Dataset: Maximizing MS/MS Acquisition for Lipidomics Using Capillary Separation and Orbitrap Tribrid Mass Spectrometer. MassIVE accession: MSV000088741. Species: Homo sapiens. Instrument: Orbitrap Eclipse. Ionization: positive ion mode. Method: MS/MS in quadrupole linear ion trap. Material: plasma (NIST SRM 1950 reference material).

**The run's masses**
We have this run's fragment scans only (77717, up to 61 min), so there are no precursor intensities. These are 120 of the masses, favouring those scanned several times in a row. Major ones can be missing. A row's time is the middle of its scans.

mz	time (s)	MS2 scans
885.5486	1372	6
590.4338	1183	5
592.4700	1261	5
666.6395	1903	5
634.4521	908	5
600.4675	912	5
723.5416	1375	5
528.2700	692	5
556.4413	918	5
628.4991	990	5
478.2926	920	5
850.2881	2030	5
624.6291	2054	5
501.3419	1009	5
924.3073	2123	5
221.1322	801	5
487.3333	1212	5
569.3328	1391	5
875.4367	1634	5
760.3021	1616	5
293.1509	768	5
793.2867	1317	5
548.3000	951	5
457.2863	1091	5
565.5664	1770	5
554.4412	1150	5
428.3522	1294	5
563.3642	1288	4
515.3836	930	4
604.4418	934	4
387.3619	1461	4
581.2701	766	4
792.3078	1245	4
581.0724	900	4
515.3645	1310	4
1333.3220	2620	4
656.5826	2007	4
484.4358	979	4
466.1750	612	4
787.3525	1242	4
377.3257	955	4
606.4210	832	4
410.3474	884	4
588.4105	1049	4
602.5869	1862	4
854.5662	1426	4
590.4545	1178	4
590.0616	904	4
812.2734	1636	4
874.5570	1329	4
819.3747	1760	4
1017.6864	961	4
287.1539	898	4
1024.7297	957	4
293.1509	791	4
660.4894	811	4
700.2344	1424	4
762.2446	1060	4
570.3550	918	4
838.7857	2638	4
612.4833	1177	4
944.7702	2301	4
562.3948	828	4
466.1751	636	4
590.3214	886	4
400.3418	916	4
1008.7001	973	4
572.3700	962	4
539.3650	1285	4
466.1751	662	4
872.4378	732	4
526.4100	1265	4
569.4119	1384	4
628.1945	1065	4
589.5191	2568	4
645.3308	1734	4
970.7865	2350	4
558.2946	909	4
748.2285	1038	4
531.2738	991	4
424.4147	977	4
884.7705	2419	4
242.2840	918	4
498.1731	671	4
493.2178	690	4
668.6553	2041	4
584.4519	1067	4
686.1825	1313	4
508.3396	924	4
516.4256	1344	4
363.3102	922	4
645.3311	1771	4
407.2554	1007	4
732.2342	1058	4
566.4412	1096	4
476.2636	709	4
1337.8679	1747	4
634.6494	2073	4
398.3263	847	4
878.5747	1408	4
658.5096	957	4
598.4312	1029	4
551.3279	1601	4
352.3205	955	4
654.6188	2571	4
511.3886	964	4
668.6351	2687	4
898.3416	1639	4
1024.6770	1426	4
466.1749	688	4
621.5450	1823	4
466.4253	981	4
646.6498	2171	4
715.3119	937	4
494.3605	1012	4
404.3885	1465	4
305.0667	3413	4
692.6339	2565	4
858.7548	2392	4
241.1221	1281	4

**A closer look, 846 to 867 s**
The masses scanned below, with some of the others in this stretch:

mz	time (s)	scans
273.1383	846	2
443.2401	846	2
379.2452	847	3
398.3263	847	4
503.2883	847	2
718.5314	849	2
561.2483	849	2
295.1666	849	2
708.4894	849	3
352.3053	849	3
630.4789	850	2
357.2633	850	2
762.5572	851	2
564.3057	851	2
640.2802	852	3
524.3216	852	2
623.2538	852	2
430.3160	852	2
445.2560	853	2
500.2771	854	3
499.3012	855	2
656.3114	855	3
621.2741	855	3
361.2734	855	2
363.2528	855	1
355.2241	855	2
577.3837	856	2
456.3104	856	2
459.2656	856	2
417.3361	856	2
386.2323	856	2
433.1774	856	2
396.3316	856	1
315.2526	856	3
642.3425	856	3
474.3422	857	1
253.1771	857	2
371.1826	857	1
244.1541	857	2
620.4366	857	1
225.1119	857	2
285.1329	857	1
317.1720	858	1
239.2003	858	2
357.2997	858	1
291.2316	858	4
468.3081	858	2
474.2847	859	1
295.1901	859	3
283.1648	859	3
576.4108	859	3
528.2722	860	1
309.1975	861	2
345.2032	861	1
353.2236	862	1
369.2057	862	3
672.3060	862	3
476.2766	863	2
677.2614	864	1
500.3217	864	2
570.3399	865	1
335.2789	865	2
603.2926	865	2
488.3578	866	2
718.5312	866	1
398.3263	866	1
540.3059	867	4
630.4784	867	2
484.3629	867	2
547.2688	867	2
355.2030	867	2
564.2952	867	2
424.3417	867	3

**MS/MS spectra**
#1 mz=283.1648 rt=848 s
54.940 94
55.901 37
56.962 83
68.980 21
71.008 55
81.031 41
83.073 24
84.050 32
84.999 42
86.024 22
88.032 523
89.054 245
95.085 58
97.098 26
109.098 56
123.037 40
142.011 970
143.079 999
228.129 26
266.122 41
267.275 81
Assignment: Best ion formula, uncertain: C14H23N2O4+. A better scan would help confirm this. Much of the strong signal is not assigned to this ion.

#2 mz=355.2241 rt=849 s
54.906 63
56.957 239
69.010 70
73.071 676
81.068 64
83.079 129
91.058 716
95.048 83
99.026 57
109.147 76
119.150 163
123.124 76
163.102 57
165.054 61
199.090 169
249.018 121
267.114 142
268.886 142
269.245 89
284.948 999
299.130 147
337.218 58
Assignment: Best ion formula, uncertain: C16H36O6P+. This spectrum alone may not be enough to confirm it. Much of the strong signal is not assigned to this ion.

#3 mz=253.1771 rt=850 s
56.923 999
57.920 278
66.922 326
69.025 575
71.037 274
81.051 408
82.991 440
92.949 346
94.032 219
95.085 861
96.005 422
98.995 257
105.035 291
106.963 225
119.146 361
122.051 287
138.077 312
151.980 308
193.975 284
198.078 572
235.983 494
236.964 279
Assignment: No confident match or formula.

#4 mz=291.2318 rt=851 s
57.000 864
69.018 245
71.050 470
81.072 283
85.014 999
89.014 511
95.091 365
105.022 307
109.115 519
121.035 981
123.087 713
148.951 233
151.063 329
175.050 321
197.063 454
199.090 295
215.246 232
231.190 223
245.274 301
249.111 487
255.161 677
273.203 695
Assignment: Best ion formula, uncertain: C19H31O2+. Much of the strong signal is not assigned to this ion.

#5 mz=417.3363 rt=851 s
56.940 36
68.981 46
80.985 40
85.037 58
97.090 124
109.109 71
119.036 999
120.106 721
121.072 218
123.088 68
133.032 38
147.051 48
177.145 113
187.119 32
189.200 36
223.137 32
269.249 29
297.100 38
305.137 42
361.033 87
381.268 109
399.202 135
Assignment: The ion is C27H45O3+. A better scan would help confirm this. Much of the strong signal is not assigned to this ion.

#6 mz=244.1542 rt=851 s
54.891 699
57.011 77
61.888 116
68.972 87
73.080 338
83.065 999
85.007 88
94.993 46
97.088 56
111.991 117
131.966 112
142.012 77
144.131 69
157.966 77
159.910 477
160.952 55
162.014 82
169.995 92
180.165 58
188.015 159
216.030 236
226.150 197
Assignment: Best ion formula, uncertain: C12H22NO4+. Much of the strong signal is not assigned to this ion.

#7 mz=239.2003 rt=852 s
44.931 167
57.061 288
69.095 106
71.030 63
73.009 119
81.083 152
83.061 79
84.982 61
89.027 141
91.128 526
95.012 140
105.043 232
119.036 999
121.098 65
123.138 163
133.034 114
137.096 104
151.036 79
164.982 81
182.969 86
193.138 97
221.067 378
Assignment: No confident match or formula.

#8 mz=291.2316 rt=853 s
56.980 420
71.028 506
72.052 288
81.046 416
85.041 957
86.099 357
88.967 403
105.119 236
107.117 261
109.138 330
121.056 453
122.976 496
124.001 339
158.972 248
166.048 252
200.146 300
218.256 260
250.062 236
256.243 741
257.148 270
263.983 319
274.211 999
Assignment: Best ion formula, uncertain: C19H31O2+. A better scan would help confirm this. Much of the strong signal is not assigned to this ion.

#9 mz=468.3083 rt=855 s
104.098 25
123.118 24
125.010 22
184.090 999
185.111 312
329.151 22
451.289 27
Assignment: The ion is C22H47NO7P+. A better scan would help confirm this.

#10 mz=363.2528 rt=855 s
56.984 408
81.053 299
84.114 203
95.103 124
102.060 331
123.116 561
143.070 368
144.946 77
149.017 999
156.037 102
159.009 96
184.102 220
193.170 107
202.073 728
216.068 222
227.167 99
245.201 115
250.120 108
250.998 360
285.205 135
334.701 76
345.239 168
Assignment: Best ion formula, uncertain: C22H35O4+. Much of the strong signal is not assigned to this ion.

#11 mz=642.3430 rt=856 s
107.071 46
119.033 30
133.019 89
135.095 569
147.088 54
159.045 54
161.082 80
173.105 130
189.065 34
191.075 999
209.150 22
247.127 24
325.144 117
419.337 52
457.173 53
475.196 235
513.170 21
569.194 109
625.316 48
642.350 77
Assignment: The ion is C39H48NO7+. A better scan would help confirm this. Much of the strong signal is not assigned to this ion.

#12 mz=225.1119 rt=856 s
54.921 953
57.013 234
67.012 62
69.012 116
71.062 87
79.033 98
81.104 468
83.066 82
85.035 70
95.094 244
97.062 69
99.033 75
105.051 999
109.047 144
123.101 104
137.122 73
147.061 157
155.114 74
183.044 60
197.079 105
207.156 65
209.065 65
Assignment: The ion is C12H17O4+. A better scan would help confirm this.

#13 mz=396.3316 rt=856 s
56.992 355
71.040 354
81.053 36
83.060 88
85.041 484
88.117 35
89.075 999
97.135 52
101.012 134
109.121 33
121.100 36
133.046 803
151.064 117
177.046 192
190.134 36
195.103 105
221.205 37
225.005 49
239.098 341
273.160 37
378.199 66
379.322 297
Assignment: The ion is C20H46NO6+. A better scan would help confirm this. Much of the strong signal is not assigned to this ion.

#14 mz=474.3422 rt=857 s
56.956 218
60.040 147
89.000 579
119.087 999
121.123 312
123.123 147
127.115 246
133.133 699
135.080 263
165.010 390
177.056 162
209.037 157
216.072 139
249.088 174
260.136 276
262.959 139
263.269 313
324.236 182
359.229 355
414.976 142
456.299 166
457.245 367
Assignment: Not annotated.

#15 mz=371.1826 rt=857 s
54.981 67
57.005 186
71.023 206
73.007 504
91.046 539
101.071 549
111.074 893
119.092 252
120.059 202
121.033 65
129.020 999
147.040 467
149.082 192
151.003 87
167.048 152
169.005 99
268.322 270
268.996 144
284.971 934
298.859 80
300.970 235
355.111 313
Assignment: Unknown.

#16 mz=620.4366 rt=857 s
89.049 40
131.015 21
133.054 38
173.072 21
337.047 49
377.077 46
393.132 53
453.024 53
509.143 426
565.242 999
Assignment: The ion is C32H62NO10+. A better scan would help confirm this. Much of the strong signal is not assigned to this ion.

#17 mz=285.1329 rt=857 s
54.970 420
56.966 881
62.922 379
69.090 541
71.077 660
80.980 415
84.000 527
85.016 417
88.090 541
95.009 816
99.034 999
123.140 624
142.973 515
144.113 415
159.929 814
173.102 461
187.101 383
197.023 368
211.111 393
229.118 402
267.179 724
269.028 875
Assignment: Losses from the precursor: C2H8NO4P to 144.113.

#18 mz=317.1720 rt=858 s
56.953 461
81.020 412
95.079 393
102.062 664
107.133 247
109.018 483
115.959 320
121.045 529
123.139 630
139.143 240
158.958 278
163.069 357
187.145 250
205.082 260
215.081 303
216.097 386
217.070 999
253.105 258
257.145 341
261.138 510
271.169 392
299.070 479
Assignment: No annotation.

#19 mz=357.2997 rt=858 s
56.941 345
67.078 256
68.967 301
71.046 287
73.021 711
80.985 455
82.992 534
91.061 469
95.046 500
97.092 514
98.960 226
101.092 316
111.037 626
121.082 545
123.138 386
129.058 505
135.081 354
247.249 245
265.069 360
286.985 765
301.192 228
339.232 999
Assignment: Best ion formula, uncertain: C21H41O4+. A better scan would help confirm this. Much of the strong signal is not assigned to this ion.

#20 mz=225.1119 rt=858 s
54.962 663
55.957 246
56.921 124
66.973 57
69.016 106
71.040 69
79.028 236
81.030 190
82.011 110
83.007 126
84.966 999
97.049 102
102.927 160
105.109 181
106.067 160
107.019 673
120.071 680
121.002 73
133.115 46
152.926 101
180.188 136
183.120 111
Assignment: The ion is C12H17O4+. A better scan would help confirm this. Much of the strong signal is not assigned to this ion.

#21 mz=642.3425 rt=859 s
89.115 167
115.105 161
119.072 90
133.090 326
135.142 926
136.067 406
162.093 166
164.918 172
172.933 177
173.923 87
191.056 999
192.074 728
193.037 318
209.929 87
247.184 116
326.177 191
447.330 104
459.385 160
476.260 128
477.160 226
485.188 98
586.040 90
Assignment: The ion is C39H48NO7+. A better scan would help confirm this. Much of the strong signal is not assigned to this ion.

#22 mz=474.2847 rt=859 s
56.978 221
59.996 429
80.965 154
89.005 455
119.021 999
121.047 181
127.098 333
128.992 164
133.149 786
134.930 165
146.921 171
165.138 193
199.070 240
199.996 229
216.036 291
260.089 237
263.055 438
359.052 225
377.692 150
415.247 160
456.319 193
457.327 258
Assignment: No confident match or formula.

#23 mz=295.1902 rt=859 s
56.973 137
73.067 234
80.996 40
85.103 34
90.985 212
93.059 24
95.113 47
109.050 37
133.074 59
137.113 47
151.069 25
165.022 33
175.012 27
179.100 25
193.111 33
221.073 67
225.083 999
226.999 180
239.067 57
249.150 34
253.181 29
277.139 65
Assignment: Likely siloxane background ion. A better scan would help confirm this. Estimated probability 0.93.

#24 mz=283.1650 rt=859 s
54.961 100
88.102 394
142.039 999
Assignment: Best ion formula, uncertain: C14H23N2O4+. A better scan would help confirm this. Much of the strong signal is not assigned to this ion.

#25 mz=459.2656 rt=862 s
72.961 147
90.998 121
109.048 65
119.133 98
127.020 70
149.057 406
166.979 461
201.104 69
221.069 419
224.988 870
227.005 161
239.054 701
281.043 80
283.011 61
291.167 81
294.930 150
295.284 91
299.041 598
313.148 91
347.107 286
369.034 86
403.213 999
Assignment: Likely siloxane background ion. A better scan would help confirm this. Estimated probability 0.93.

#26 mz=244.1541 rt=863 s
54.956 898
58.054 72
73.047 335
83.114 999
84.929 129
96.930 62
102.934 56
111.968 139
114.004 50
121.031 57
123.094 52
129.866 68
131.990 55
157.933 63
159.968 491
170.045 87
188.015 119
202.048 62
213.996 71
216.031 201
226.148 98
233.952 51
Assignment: Best ion formula, uncertain: C12H22NO4+. Much of the strong signal is not assigned to this ion.

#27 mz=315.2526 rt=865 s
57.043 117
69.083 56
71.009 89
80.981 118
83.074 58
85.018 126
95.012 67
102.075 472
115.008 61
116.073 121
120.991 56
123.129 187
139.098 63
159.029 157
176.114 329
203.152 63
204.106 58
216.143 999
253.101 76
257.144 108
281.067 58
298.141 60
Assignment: No confident match or formula.

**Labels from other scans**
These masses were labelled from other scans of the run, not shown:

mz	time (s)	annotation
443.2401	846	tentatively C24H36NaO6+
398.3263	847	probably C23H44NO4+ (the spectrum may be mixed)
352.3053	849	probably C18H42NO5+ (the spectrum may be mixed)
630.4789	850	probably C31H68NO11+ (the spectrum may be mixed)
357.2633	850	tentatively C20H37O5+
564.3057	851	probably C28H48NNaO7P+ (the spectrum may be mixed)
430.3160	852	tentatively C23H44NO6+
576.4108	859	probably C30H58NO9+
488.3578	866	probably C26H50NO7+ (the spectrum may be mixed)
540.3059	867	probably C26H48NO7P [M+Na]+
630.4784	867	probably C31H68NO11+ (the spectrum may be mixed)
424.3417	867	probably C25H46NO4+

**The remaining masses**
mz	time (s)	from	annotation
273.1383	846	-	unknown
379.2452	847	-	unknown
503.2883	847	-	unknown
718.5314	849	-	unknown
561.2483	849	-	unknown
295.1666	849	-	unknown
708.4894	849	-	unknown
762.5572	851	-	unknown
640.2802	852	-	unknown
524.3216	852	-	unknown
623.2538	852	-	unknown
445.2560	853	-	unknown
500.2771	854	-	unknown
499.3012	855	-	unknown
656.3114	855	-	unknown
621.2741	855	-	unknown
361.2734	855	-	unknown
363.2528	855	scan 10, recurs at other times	tentatively C22H35O4+ (the spectrum may be mixed) (perhaps background, or a peak's tail)
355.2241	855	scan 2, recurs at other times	tentatively C16H36O6P+ (the spectrum may be mixed) (perhaps background, or a peak's tail)
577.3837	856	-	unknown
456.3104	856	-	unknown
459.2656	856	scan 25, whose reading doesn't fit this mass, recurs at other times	unknown (perhaps background, or a peak's tail)
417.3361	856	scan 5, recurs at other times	probably C27H45O3+ (the spectrum may be mixed) (perhaps background, or a peak's tail)
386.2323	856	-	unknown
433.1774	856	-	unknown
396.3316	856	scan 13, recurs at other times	probably C20H46NO6+ (the spectrum may be mixed) (perhaps background, or a peak's tail)
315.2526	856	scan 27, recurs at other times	unknown (perhaps background, or a peak's tail)
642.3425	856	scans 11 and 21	probably C39H48NO7+ (the spectrum may be mixed)
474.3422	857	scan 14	unknown
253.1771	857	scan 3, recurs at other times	unknown (perhaps background, or a peak's tail)
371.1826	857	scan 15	unknown
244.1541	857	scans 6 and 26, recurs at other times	tentatively C12H22NO4+ (the spectrum may be mixed) (perhaps background, or a peak's tail)
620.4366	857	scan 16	probably C32H62NO10+ (the spectrum may be mixed)
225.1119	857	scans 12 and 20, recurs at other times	probably C12H17O4+ (perhaps background, or a peak's tail)
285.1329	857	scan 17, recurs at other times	unknown (perhaps background, or a peak's tail)
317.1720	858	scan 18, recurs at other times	unknown (perhaps background, or a peak's tail)
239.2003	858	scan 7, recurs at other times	unknown (perhaps background, or a peak's tail)
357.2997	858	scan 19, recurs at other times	tentatively C21H41O4+ (the spectrum may be mixed) (perhaps background, or a peak's tail)
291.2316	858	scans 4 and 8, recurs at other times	tentatively C19H31O2+ (the spectrum may be mixed) (perhaps background, or a peak's tail)
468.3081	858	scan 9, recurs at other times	probably C22H47NO7P+ (perhaps background, or a peak's tail)
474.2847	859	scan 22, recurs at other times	unknown (perhaps background, or a peak's tail)
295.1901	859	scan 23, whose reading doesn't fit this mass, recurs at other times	unknown (perhaps background, or a peak's tail)
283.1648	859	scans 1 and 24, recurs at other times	tentatively C14H23N2O4+ (the spectrum may be mixed) (perhaps background, or a peak's tail)
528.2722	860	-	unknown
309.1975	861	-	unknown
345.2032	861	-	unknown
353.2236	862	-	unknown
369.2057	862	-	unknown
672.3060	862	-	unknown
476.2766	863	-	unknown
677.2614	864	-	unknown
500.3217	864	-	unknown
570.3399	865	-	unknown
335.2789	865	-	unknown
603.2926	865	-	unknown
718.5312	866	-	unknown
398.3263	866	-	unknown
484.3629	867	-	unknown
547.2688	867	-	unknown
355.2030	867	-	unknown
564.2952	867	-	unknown